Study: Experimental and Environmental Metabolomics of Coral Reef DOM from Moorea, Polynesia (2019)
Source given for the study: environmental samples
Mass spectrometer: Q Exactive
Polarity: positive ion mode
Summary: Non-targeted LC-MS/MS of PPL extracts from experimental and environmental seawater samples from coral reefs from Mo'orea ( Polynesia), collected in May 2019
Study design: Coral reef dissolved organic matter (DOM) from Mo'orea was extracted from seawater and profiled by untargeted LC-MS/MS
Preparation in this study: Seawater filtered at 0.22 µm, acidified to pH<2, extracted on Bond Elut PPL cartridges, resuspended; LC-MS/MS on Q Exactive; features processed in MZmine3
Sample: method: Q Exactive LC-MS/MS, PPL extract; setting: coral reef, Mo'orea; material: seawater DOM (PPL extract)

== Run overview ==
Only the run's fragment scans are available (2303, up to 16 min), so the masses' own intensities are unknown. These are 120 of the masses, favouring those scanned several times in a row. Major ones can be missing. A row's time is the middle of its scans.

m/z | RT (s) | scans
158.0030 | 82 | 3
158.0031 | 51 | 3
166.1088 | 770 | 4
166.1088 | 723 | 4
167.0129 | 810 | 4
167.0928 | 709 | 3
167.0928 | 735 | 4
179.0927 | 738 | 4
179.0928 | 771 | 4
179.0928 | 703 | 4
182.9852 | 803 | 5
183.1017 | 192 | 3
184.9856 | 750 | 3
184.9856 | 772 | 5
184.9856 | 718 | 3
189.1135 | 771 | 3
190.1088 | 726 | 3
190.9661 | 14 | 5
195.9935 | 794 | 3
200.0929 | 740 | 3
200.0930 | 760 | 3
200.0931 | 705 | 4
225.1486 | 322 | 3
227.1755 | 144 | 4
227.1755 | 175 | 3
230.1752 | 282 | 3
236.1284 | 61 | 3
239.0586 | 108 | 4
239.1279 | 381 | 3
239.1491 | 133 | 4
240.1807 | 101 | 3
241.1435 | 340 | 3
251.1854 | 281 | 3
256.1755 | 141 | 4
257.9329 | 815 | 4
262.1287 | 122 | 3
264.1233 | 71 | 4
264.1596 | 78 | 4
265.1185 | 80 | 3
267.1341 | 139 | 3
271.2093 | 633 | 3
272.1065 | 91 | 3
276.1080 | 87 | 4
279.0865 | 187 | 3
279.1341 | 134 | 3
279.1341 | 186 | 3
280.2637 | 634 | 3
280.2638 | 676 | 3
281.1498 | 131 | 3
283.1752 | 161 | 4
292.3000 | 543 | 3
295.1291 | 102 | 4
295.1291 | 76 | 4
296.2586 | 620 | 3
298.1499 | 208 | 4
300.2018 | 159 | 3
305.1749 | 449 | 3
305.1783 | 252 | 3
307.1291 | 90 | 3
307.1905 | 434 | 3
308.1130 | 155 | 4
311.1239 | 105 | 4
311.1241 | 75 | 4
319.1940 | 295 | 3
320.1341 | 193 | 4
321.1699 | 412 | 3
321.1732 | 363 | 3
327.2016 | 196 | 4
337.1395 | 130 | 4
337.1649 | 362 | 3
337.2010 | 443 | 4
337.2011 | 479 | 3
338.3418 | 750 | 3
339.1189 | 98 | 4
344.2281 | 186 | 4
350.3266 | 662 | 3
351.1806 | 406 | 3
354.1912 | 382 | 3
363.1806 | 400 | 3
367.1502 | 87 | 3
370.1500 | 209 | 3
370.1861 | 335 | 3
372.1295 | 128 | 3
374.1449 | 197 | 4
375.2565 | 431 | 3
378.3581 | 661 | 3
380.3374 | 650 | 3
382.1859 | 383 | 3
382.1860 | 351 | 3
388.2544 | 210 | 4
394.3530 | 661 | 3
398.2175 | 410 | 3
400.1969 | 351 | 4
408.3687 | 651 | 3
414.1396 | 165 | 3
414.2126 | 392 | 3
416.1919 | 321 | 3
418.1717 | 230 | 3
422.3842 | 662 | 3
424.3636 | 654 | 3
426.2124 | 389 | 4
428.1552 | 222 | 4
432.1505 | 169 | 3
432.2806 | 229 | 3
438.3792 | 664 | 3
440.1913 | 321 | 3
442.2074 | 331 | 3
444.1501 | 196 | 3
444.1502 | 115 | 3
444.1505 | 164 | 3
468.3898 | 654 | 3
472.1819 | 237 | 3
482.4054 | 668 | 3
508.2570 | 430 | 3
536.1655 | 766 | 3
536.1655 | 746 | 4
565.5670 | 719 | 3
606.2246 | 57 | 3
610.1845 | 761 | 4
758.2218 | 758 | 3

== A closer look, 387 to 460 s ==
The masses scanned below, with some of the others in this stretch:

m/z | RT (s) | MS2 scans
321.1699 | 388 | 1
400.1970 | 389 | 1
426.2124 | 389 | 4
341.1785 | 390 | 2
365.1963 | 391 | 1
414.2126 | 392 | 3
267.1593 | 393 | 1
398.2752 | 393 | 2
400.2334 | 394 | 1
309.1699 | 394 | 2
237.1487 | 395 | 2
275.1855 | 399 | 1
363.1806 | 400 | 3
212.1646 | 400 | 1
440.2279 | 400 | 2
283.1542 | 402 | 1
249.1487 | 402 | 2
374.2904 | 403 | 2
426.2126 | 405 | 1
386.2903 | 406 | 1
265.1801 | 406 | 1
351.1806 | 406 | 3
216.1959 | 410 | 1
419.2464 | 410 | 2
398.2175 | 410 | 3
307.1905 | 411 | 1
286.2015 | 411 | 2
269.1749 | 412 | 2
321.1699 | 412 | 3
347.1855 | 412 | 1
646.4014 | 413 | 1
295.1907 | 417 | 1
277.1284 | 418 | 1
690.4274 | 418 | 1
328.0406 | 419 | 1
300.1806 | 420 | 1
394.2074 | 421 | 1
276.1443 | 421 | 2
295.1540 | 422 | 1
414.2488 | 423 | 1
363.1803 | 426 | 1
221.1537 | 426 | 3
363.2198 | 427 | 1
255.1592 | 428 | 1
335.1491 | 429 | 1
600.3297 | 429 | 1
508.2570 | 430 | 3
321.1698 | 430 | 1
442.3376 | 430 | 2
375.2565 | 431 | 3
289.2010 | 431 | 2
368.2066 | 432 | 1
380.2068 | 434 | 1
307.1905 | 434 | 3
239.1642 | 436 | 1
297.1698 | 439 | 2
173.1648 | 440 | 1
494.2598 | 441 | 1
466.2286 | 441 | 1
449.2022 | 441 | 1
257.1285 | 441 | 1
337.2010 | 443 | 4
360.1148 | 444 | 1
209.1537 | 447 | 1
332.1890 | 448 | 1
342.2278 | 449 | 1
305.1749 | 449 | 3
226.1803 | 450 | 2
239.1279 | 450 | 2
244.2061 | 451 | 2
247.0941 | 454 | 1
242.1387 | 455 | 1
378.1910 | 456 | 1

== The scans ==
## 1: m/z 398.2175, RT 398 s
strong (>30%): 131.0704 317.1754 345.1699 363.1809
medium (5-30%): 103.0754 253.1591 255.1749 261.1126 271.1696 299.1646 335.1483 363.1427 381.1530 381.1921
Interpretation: Likely formula C20H28O7 ([M+NH4]+, ion C20H32NO7+). This scan alone may not settle the call.
Peak formulas, by exact mass:
m/z 381.1921 C20H29O7+ (loss of NH3)
m/z 363.1809 C20H27O6+ (loss of H2O + NH3)
m/z 345.1699 C20H25O5+ (loss of 2 H2O + NH3)
m/z 335.1483 C18H23O6+
m/z 317.1754 C19H25O4+
m/z 299.1646 C19H23O3+
m/z 271.1696 C18H23O2+
m/z 255.1749 C18H23O+
m/z 253.1591 C18H21O+
m/z 131.0704 C6H11O3+
m/z 103.0754 C5H11O2+

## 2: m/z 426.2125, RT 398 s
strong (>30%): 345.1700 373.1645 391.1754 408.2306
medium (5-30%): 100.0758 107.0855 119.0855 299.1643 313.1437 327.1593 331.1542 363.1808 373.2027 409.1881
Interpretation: Likely formula C21H28O8 ([M+NH4]+, ion C21H32NO8+).
Peak formulas, by exact mass:
m/z 391.1754 C21H27O7+ (loss of H2O + NH3)
m/z 373.1645 C21H25O6+ (loss of 2 H2O + NH3)
m/z 363.1808 C20H27O6+ (loss of CH5NO2)
m/z 345.1700 C20H25O5+
m/z 331.1542 C19H23O5+
m/z 327.1593 C20H23O4+
m/z 313.1437 C19H21O4+
m/z 299.1643 C19H23O3+
m/z 119.0855 C9H11+
m/z 107.0855 C8H11+

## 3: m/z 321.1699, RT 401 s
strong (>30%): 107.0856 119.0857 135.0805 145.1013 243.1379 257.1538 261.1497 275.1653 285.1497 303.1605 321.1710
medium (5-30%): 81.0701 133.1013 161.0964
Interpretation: Likely formula C18H24O5 ([M+H]+, ion C18H25O5+).
Peak formulas, by exact mass:
m/z 321.1710 C18H25O5+ (precursor)
m/z 285.1497 C18H21O3+ (loss of 2 H2O)
m/z 275.1653 C17H23O3+ (loss of CH2O2)
m/z 261.1497 C16H21O3+ (loss of C2H4O2)
m/z 257.1538 C17H21O2+ (loss of CH2O2 + H2O)
m/z 243.1379 C16H19O2+ (loss of C2H6O3)
m/z 161.0964 C11H13O+
m/z 145.1013 C11H13+
m/z 135.0805 C9H11O+
m/z 133.1013 C10H13+
m/z 119.0857 C9H11+
m/z 107.0856 C8H11+
m/z 81.0701 C6H9+

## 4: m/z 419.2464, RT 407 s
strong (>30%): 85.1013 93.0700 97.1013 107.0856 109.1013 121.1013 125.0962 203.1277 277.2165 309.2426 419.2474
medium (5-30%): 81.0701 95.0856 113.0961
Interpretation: Likely formula C20H32O8 ([M+NH4]+, ion C20H36NO8+). The selected precursor is its M+1 isotope peak.

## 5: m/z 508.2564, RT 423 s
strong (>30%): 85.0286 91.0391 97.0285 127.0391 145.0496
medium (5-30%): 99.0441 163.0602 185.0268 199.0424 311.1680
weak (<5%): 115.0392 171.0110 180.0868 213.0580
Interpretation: Likely formula C23H38O9S ([M+NH4]+, ion C23H42NO9S+).
Peak formulas, by exact mass:
m/z 311.1680 C17H27O3S+
m/z 199.0424 C9H11O3S+
m/z 185.0268 C8H9O3S+
m/z 163.0602 C6H11O5+
m/z 145.0496 C6H9O4+
m/z 127.0391 C6H7O3+
m/z 115.0392 C5H7O3+
m/z 99.0441 C5H7O2+
m/z 97.0285 C5H5O2+
m/z 91.0391 C3H7O3+
m/z 85.0286 C4H5O2+
Structure candidates for C23H38O9S [M+NH4]+, most likely first:
O=S(=O)(O)c1ccc(CCCCCCCCCCCOC2OC(CO)C(O)C(O)C2O)cc1 (in silico) (16%)
none of these (84%)

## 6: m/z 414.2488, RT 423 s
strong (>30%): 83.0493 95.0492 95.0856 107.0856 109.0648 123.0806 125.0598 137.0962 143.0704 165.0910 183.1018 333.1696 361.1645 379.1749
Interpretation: The ion is C21H36NO7+.
Peak formulas, by exact mass:
m/z 333.1696 C19H25O5+
m/z 183.1018 C10H15O3+
m/z 165.0910 C10H13O2+
m/z 143.0704 C7H11O3+
m/z 137.0962 C9H13O+
m/z 125.0598 C7H9O2+
m/z 123.0806 C8H11O+
m/z 109.0648 C7H9O+
m/z 107.0856 C8H11+
m/z 95.0856 C7H11+
m/z 95.0492 C6H7O+
m/z 83.0493 C5H7O+

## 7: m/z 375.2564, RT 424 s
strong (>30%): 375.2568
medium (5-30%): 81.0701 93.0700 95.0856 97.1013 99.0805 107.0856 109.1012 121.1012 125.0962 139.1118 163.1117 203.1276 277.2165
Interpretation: By mass alone: 163.1117 C11H15O+, 139.1118 C9H15O+, 125.0962 C8H13O+, 121.1012 C9H13+, 109.1012 C8H13+, 107.0856 C8H11+, 99.0805 C6H11O+, 97.1013 C7H13+, 95.0856 C7H11+, 93.0700 C7H9+, 81.0701 C6H9+. Tentative formulas, best first: C20H39O4S+, score 0.42. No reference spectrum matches.

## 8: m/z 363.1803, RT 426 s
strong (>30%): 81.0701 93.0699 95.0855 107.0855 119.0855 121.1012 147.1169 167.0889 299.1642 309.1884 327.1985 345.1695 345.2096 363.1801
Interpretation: Likely formula C20H26O6 ([M+H]+, ion C20H27O6+).
Peak formulas, by exact mass:
m/z 363.1801 C20H27O6+ (precursor)
m/z 345.1695 C20H25O5+ (loss of H2O)
m/z 299.1642 C19H23O3+ (loss of CH2O2 + H2O)
m/z 147.1169 C11H15+
m/z 121.1012 C9H13+
m/z 119.0855 C9H11+
m/z 107.0855 C8H11+
m/z 95.0855 C7H11+
m/z 93.0699 C7H9+
m/z 81.0701 C6H9+

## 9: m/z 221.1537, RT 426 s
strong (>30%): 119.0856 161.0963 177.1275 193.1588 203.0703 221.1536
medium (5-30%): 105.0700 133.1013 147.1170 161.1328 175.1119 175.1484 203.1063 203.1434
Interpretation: The ion is C14H21O2+.
Peak formulas, by exact mass:
m/z 221.1536 C14H21O2+ (precursor)
m/z 203.1434 C14H19O+ (loss of H2O)
m/z 193.1588 C13H21O+ (loss of CO)
m/z 177.1275 C12H17O+ (loss of C2H4O)
m/z 175.1484 C13H19+ (loss of CH2O2)
m/z 175.1119 C12H15O+ (loss of C2H6O)
m/z 161.1328 C12H17+ (loss of C2H4O2)
m/z 161.0963 C11H13O+ (loss of C3H8O)
m/z 147.1170 C11H15+ (loss of C3H6O2)
m/z 133.1013 C10H13+ (loss of C4H8O2)
m/z 119.0856 C9H11+
m/z 105.0700 C8H9+

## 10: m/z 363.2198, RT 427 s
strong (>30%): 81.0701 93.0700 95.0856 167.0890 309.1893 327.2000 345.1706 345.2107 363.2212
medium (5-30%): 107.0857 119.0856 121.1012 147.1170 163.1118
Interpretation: Neutral losses: 3 H2O to 309.1893. By mass alone: 163.1118 C11H15O+, 147.1170 C11H15+, 121.1012 C9H13+, 119.0856 C9H11+, 107.0857 C8H11+, 95.0856 C7H11+, 93.0700 C7H9+, 81.0701 C6H9+. Tentative formulas, best first: C18H35O5S+, score 0.29. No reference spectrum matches.

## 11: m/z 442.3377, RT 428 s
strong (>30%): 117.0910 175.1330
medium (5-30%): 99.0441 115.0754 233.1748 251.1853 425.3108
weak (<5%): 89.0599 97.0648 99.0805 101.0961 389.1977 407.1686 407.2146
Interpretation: Likely PPG (7), CC(O)COC(C)COC(C)COC(C)COC(C)COC(C)COC(C)CO (C21H44O8, [M+NH4]+). Likely class: Organooxygen compounds.
Peak formulas, by exact mass:
m/z 425.3108 C21H45O8+ (loss of NH3)
m/z 251.1853 C12H27O5+
m/z 233.1748 C12H25O4+
m/z 175.1330 C9H19O3+
m/z 117.0910 C6H13O2+
m/z 115.0754 C6H11O2+
m/z 99.0805 C6H11O+
m/z 99.0441 C5H7O2+
Structure candidates for C21H44O8 [M+NH4]+, most likely first:
PPG (7), CC(O)COC(C)COC(C)COC(C)COC(C)COC(C)COC(C)CO (74%)
CC(O)COCC(C)OCC(C)OCC(C)OCC(C)OCC(C)OCC(C)O (4%)
none of these (22%)

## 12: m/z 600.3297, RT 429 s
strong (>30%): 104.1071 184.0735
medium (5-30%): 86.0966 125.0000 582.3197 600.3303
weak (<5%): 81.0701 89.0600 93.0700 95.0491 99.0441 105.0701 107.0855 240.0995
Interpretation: Likely formula C30H50NO9P ([M+H]+, ion C30H51NO9P+). Likely class: Glycerophospholipids.
Peak formulas, by exact mass:
m/z 600.3303 C30H51NO9P+ (precursor)
m/z 582.3197 C30H49NO8P+ (loss of H2O)
m/z 184.0735 C5H15NO4P+
m/z 125.0000 C2H6O4P+
m/z 104.1071 C5H14NO+
m/z 86.0966 C5H12N+

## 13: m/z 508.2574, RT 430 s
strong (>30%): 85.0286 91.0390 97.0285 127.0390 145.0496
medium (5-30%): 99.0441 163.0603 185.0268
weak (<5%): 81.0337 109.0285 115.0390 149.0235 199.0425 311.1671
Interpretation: Likely formula C23H38O9S ([M+NH4]+, ion C23H42NO9S+).
Peak formulas, by exact mass:
m/z 311.1671 C17H27O3S+
m/z 185.0268 C8H9O3S+
m/z 163.0603 C6H11O5+
m/z 149.0235 C8H5O3+
m/z 145.0496 C6H9O4+
m/z 127.0390 C6H7O3+
m/z 115.0390 C5H7O3+
m/z 99.0441 C5H7O2+
m/z 97.0285 C5H5O2+
m/z 91.0390 C3H7O3+
m/z 85.0286 C4H5O2+
Structure candidates for C23H38O9S [M+NH4]+, most likely first:
O=S(=O)(O)c1ccc(CCCCCCCCCCCOC2OC(CO)C(O)C(O)C2O)cc1 (in silico) (16%)
none of these (84%)

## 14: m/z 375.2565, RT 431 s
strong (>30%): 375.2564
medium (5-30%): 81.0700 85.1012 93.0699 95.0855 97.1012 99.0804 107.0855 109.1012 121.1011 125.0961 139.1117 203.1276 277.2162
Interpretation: Tentative formulas, best first: C20H39O4S+, score 0.59. Top candidate: [M+H]+ of C20H38O4S. If C20H39O4S+: assigned product ions: 277.2162 C18H29O2+, 203.1276 C10H19O4+, 139.1117 C9H15O+, 125.0961 C8H13O+, 121.1011 C9H13+, 109.1012 C8H13+, 107.0855 C8H11+, 99.0804 C6H11O+, 97.1012 C7H13+, 95.0855 C7H11+, 93.0699 C7H9+, 85.1012 C6H13+, 81.0700 C6H9+. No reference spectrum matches.

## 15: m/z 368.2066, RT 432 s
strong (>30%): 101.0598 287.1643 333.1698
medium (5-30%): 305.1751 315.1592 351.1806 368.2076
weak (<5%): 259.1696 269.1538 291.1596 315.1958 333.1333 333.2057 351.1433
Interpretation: Likely formula C19H26O6 ([M+NH4]+, ion C19H30NO6+).
Peak formulas, by exact mass:
m/z 368.2076 C19H30NO6+ (precursor)
m/z 351.1806 C19H27O6+ (loss of NH3)
m/z 333.1698 C19H25O5+ (loss of H2O + NH3)
m/z 315.1592 C19H23O4+ (loss of 2 H2O + NH3)
m/z 305.1751 C18H25O4+ (loss of CH5NO2)
m/z 291.1596 C17H23O4+ (loss of C2H7NO2)
m/z 287.1643 C18H23O3+
m/z 269.1538 C18H21O2+
m/z 259.1696 C17H23O2+
m/z 101.0598 C5H9O2+

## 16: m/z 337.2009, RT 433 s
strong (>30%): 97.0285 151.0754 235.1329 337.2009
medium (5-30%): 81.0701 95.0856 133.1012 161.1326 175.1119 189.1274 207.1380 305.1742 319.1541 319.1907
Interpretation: The ion is C19H29O5+.
Peak formulas, by exact mass:
m/z 337.2009 C19H29O5+ (precursor)
m/z 319.1907 C19H27O4+ (loss of H2O)
m/z 305.1742 C18H25O4+ (loss of CH4O)
m/z 235.1329 C14H19O3+
m/z 207.1380 C13H19O2+
m/z 189.1274 C13H17O+
m/z 175.1119 C12H15O+
m/z 161.1326 C12H17+
m/z 151.0754 C9H11O2+
m/z 133.1012 C10H13+
m/z 97.0285 C5H5O2+
m/z 95.0856 C7H11+
m/z 81.0701 C6H9+

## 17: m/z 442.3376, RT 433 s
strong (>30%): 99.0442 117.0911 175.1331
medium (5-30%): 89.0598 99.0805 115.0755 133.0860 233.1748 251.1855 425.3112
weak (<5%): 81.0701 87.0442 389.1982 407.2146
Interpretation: [M+NH4]+ of C21H44O8; a weak lead is PPG (7), CC(O)COC(C)COC(C)COC(C)COC(C)COC(C)COC(C)CO or something close to it.
Peak formulas, by exact mass:
m/z 425.3112 C21H45O8+ (loss of NH3)
m/z 251.1855 C12H27O5+
m/z 233.1748 C12H25O4+
m/z 175.1331 C9H19O3+
m/z 133.0860 C6H13O3+
m/z 117.0911 C6H13O2+
m/z 115.0755 C6H11O2+
m/z 99.0805 C6H11O+
m/z 99.0442 C5H7O2+
m/z 89.0598 C4H9O2+
m/z 87.0442 C4H7O2+
m/z 81.0701 C6H9+

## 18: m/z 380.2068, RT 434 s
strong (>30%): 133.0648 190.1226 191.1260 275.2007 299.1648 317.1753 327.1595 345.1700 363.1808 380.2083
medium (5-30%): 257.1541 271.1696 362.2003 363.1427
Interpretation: The ion is C20H30NO6+.
Peak formulas, by exact mass:
m/z 380.2083 C20H30NO6+ (precursor)
m/z 363.1808 C20H27O6+ (loss of NH3)
m/z 345.1700 C20H25O5+ (loss of H2O + NH3)
m/z 327.1595 C20H23O4+ (loss of 2 H2O + NH3)
m/z 317.1753 C19H25O4+ (loss of CH5NO2)
m/z 299.1648 C19H23O3+
m/z 275.2007 C18H27O2+
m/z 271.1696 C18H23O2+
m/z 257.1541 C17H21O2+
m/z 190.1226 C12H16NO+
m/z 133.0648 C9H9O+

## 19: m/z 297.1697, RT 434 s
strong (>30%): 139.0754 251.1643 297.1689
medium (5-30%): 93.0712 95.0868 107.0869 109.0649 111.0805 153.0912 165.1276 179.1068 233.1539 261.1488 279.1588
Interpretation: The ion is C16H25O5+.
Peak formulas, by exact mass:
m/z 297.1689 C16H25O5+ (precursor)
m/z 279.1588 C16H23O4+ (loss of H2O)
m/z 261.1488 C16H21O3+ (loss of 2 H2O)
m/z 251.1643 C15H23O3+ (loss of CH2O2)
m/z 233.1539 C15H21O2+ (loss of CH2O2 + H2O)
m/z 179.1068 C11H15O2+
m/z 165.1276 C11H17O+
m/z 153.0912 C9H13O2+
m/z 139.0754 C8H11O2+
m/z 111.0805 C7H11O+
m/z 109.0649 C7H9O+

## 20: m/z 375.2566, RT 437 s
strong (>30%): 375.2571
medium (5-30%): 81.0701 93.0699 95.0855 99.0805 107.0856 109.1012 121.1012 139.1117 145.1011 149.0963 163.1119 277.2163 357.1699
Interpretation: By mass alone: 163.1119 C11H15O+, 149.0963 C10H13O+, 145.1011 C11H13+, 139.1117 C9H15O+, 121.1012 C9H13+, 109.1012 C8H13+, 107.0856 C8H11+, 99.0805 C6H11O+, 95.0855 C7H11+, 93.0699 C7H9+, 81.0701 C6H9+. Tentative formulas, best first: C20H39O4S+, score 0.50. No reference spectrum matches.

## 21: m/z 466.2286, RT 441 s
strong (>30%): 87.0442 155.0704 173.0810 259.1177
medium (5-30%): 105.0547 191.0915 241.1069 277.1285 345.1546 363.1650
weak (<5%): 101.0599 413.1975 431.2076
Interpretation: Likely CC(O)CC(=O)OC(C)CC(=O)OC(C)CC(=O)OC(C)CC(=O)OC(C)CC(=O)O (C20H32O11, [M+NH4]+). Likely class: Carboxylic acids and derivatives.
Peak formulas, by exact mass:
m/z 363.1650 C16H27O9+
m/z 345.1546 C16H25O8+
m/z 277.1285 C12H21O7+
m/z 259.1177 C12H19O6+
m/z 241.1069 C12H17O5+
m/z 191.0915 C8H15O5+
m/z 173.0810 C8H13O4+
m/z 155.0704 C8H11O3+
m/z 105.0547 C4H9O3+
m/z 87.0442 C4H7O2+
Structure candidates for C20H32O11 [M+NH4]+, most likely first:
CC(O)CC(=O)OC(C)CC(=O)OC(C)CC(=O)OC(C)CC(=O)OC(C)CC(=O)O (74%)
none of these (26%)

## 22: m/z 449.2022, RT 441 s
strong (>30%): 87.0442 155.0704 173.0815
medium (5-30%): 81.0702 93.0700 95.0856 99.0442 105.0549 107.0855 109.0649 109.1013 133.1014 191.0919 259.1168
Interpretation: Elutes with scan 21, and the two masses fit one molecule, C20H32O11, as [M+NH4]+ there and [M+H]+ here. [M+H]+ of C20H32O11; a weak lead is CC(O)CC(=O)OC(C)CC(=O)OC(C)CC(=O)OC(C)CC(=O)OC(C)CC(=O)O or something close to it. Likely class: Carboxylic acids and derivatives.
Peak formulas, by exact mass:
m/z 191.0919 C8H15O5+
m/z 173.0815 C8H13O4+
m/z 155.0704 C8H11O3+
m/z 133.1014 C10H13+
m/z 109.1013 C8H13+
m/z 109.0649 C7H9O+
m/z 107.0855 C8H11+
m/z 105.0549 C4H9O3+
m/z 99.0442 C5H7O2+
m/z 95.0856 C7H11+
m/z 93.0700 C7H9+
m/z 87.0442 C4H7O2+
m/z 81.0702 C6H9+
Structure candidates for C20H32O11 [M+H]+, most likely first:
CC(O)CC(=O)OC(C)CC(=O)OC(C)CC(=O)OC(C)CC(=O)OC(C)CC(=O)O (31%)
none of these (69%)

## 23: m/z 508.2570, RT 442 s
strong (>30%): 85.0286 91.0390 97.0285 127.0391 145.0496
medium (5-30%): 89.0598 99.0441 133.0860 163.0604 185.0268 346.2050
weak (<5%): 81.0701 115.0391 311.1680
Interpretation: Best ion formula, uncertain: C23H42NO9S+.
Peak formulas, by exact mass:
m/z 346.2050 C17H32NO4S+
m/z 311.1680 C17H27O3S+
m/z 185.0268 C8H9O3S+
m/z 163.0604 C6H11O5+
m/z 145.0496 C6H9O4+
m/z 133.0860 C6H13O3+
m/z 127.0391 C6H7O3+
m/z 115.0391 C5H7O3+
m/z 99.0441 C5H7O2+
m/z 97.0285 C5H5O2+
m/z 91.0390 C3H7O3+
m/z 89.0598 C4H9O2+
m/z 85.0286 C4H5O2+
m/z 81.0701 C6H9+
Structure candidates for C23H38O9S [M+NH4]+, most likely first:
O=S(=O)(O)c1ccc(CCCCCCCCCCCOC2OC(CO)C(O)C(O)C2O)cc1 (in silico) (16%)
none of these (84%)

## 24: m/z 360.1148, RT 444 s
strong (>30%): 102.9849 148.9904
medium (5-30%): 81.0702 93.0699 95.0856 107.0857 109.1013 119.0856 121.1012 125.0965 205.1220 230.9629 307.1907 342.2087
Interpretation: By mass alone: 125.0965 C8H13O+, 121.1012 C9H13+, 119.0856 C9H11+, 109.1013 C8H13+, 107.0857 C8H11+, 95.0856 C7H11+, 93.0699 C7H9+, 81.0702 C6H9+. Tentative formulas, best first: C12H26NO7S2+, score 0.33. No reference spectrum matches.

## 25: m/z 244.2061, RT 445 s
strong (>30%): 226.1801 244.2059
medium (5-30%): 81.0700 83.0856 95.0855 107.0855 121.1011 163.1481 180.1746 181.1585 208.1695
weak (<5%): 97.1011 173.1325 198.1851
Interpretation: The ion is C17H26N+. This scan alone may not settle the call.

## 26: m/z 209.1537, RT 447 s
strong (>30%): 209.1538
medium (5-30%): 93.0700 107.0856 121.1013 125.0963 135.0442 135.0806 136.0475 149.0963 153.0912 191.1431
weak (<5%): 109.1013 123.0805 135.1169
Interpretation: Likely formula C13H20O2 ([M+H]+, ion C13H21O2+).
Peak formulas, by exact mass:
m/z 209.1538 C13H21O2+ (precursor)
m/z 191.1431 C13H19O+ (loss of H2O)
m/z 153.0912 C9H13O2+ (loss of C4H8)
m/z 149.0963 C10H13O+ (loss of C3H8O)
m/z 135.1169 C10H15+ (loss of C3H6O2)
m/z 135.0806 C9H11O+ (loss of C4H10O)
m/z 125.0963 C8H13O+ (loss of C5H8O)
m/z 123.0805 C8H11O+ (loss of C5H10O)
m/z 121.1013 C9H13+ (loss of C4H8O2)
m/z 109.1013 C8H13+
m/z 107.0856 C8H11+
m/z 93.0700 C7H9+

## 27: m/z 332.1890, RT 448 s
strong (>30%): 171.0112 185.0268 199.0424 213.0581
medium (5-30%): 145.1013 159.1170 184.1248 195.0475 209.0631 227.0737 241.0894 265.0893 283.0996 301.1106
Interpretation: Best ion formula, uncertain: C16H30NO4S+. Some main peaks are unassigned, so the spectrum may be mixed.

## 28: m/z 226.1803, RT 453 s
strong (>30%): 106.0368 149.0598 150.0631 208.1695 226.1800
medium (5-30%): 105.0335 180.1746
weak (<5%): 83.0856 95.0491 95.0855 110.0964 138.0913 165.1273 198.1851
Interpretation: Elutes with scan 26, and together they fit one molecule, C13H20O2, as [M+H]+ there and [M+NH4]+ here. So this ion is probably C13H24NO2+.

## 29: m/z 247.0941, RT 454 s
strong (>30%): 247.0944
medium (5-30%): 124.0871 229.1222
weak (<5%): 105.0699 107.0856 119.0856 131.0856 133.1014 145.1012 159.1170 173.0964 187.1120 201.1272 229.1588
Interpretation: Likely formula C12H16O4 ([M+Na]+, ion C12H16NaO4+).

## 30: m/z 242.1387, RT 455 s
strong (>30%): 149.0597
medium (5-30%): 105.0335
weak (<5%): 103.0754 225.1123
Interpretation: Appears at about the same time as scan 29, and together they fit one molecule, C12H16O4, as [M+Na]+ there and [M+NH4]+ here. [M+NH4]+ of C12H16O4; best candidate, uncertain: 2-(2-methoxyethoxy)ethyl benzoate, COCCOCCOC(=O)c1ccccc1.
Peak formulas, by exact mass:
m/z 149.0597 C9H9O2+
m/z 105.0335 C7H5O+
Structure candidates for C12H16O4 [M+NH4]+, most likely first:
2-(2-methoxyethoxy)ethyl benzoate, COCCOCCOC(=O)c1ccccc1 (69%)
none of these (31%)

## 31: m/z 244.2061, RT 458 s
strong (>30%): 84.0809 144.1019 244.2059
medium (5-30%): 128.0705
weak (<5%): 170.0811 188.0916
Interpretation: By mass alone: 84.0809 C5H10N+. No formula scored well. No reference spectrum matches.

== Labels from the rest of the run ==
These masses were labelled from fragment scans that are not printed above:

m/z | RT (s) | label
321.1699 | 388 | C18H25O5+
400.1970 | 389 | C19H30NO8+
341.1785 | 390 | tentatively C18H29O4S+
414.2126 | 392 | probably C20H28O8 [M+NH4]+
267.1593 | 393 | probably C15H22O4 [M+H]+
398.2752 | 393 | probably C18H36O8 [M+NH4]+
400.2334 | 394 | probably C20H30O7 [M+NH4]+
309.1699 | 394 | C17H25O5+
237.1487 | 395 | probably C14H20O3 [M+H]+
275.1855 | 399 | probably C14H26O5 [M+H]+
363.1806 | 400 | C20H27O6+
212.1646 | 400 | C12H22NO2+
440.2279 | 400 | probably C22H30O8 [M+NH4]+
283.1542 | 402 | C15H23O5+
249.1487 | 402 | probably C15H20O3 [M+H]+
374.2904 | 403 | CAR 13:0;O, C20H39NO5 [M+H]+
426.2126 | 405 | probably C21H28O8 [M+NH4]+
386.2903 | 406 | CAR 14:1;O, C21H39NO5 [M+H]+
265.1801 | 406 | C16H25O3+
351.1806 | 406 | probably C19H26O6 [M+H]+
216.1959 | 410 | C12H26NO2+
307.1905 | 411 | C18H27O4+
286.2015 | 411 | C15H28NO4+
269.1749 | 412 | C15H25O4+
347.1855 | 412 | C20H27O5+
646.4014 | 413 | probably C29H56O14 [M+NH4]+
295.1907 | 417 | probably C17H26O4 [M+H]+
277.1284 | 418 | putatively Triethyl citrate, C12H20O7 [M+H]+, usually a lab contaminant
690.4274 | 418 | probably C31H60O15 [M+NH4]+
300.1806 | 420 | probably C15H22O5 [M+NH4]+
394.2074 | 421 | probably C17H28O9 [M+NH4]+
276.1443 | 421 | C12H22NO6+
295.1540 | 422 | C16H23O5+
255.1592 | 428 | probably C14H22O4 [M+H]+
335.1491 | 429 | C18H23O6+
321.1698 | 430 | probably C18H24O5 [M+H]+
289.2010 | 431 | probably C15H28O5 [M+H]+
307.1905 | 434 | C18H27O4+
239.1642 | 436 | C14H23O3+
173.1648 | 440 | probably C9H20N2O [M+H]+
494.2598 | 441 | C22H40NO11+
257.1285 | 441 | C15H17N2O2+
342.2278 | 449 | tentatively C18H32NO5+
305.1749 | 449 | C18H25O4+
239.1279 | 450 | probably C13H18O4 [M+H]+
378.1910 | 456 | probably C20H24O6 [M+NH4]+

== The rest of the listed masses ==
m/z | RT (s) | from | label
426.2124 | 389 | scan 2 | probably C21H28O8 [M+NH4]+
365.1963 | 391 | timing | probably [M+H-H2O]+ of the molecule that gives 400.2334 (C20H30O7)
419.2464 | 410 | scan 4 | perhaps an isotope peak of C20H36NO8+
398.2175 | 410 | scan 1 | probably C20H28O7 [M+NH4]+
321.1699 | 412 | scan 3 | probably C18H24O5 [M+H]+
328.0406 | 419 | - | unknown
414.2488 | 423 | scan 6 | C21H36NO7+
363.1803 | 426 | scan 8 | probably C20H26O6 [M+H]+
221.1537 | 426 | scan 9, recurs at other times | C14H21O2+ (perhaps background, or a peak's tail)
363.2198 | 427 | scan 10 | unknown
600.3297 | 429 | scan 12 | probably C30H50NO9P [M+H]+
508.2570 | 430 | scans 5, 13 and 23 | probably C23H38O9S [M+NH4]+
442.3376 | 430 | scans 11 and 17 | likely PPG (7), C21H44O8 [M+NH4]+, usually a lab contaminant
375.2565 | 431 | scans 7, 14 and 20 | unknown
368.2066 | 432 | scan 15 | probably C19H26O6 [M+NH4]+
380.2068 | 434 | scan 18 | C20H30NO6+
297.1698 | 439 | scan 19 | C16H25O5+
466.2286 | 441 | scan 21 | likely CC(O)CC(=O)OC(C)CC(=O)OC(C)CC(=O)OC(C)CC(=O)OC(C)CC(=O)O, C20H32O11 [M+NH4]+
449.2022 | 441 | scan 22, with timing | probably [M+H]+ of the molecule that gives 466.2286 (C20H32O11)
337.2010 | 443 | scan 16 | C19H29O5+
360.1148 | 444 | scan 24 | unknown
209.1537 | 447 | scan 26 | probably C13H20O2 [M+H]+
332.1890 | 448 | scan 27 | tentatively C16H30NO4S+ (the spectrum may be mixed)
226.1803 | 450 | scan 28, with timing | probably [M+NH4]+ of the molecule that gives 209.1537 (C13H20O2)
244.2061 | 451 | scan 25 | probably C17H26N+
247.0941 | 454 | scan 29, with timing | probably [M+Na]+ of the molecule that gives 242.1387 (tentatively 2-(2-methoxyethoxy)ethyl benzoate), usually a lab contaminant
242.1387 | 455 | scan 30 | tentatively 2-(2-methoxyethoxy)ethyl benzoate, C12H16O4 [M+NH4]+, usually a lab contaminant

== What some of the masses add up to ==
- At 394 s, 2 masses probably come from one molecule, C20H30O7: 400.2334 [M+NH4]+ and 365.1963 [M+H-H2O]+.
- At 441 s, 2 masses probably come from one molecule, likely CC(O)CC(=O)OC(C)CC(=O)OC(C)CC(=O)OC(C)CC(=O)OC(C)CC(=O)O (C20H32O11): 466.2286 [M+NH4]+ and 449.2022 [M+H]+.
- At 447 s, 2 masses probably come from one molecule, C13H20O2: 209.1537 [M+H]+ and 226.1803 [M+NH4]+.
- At 455 s, 2 masses probably come from one molecule, tentatively 2-(2-methoxyethoxy)ethyl benzoate (C12H16O4), usually a lab contaminant: 242.1387 [M+NH4]+ and 247.0941 [M+Na]+.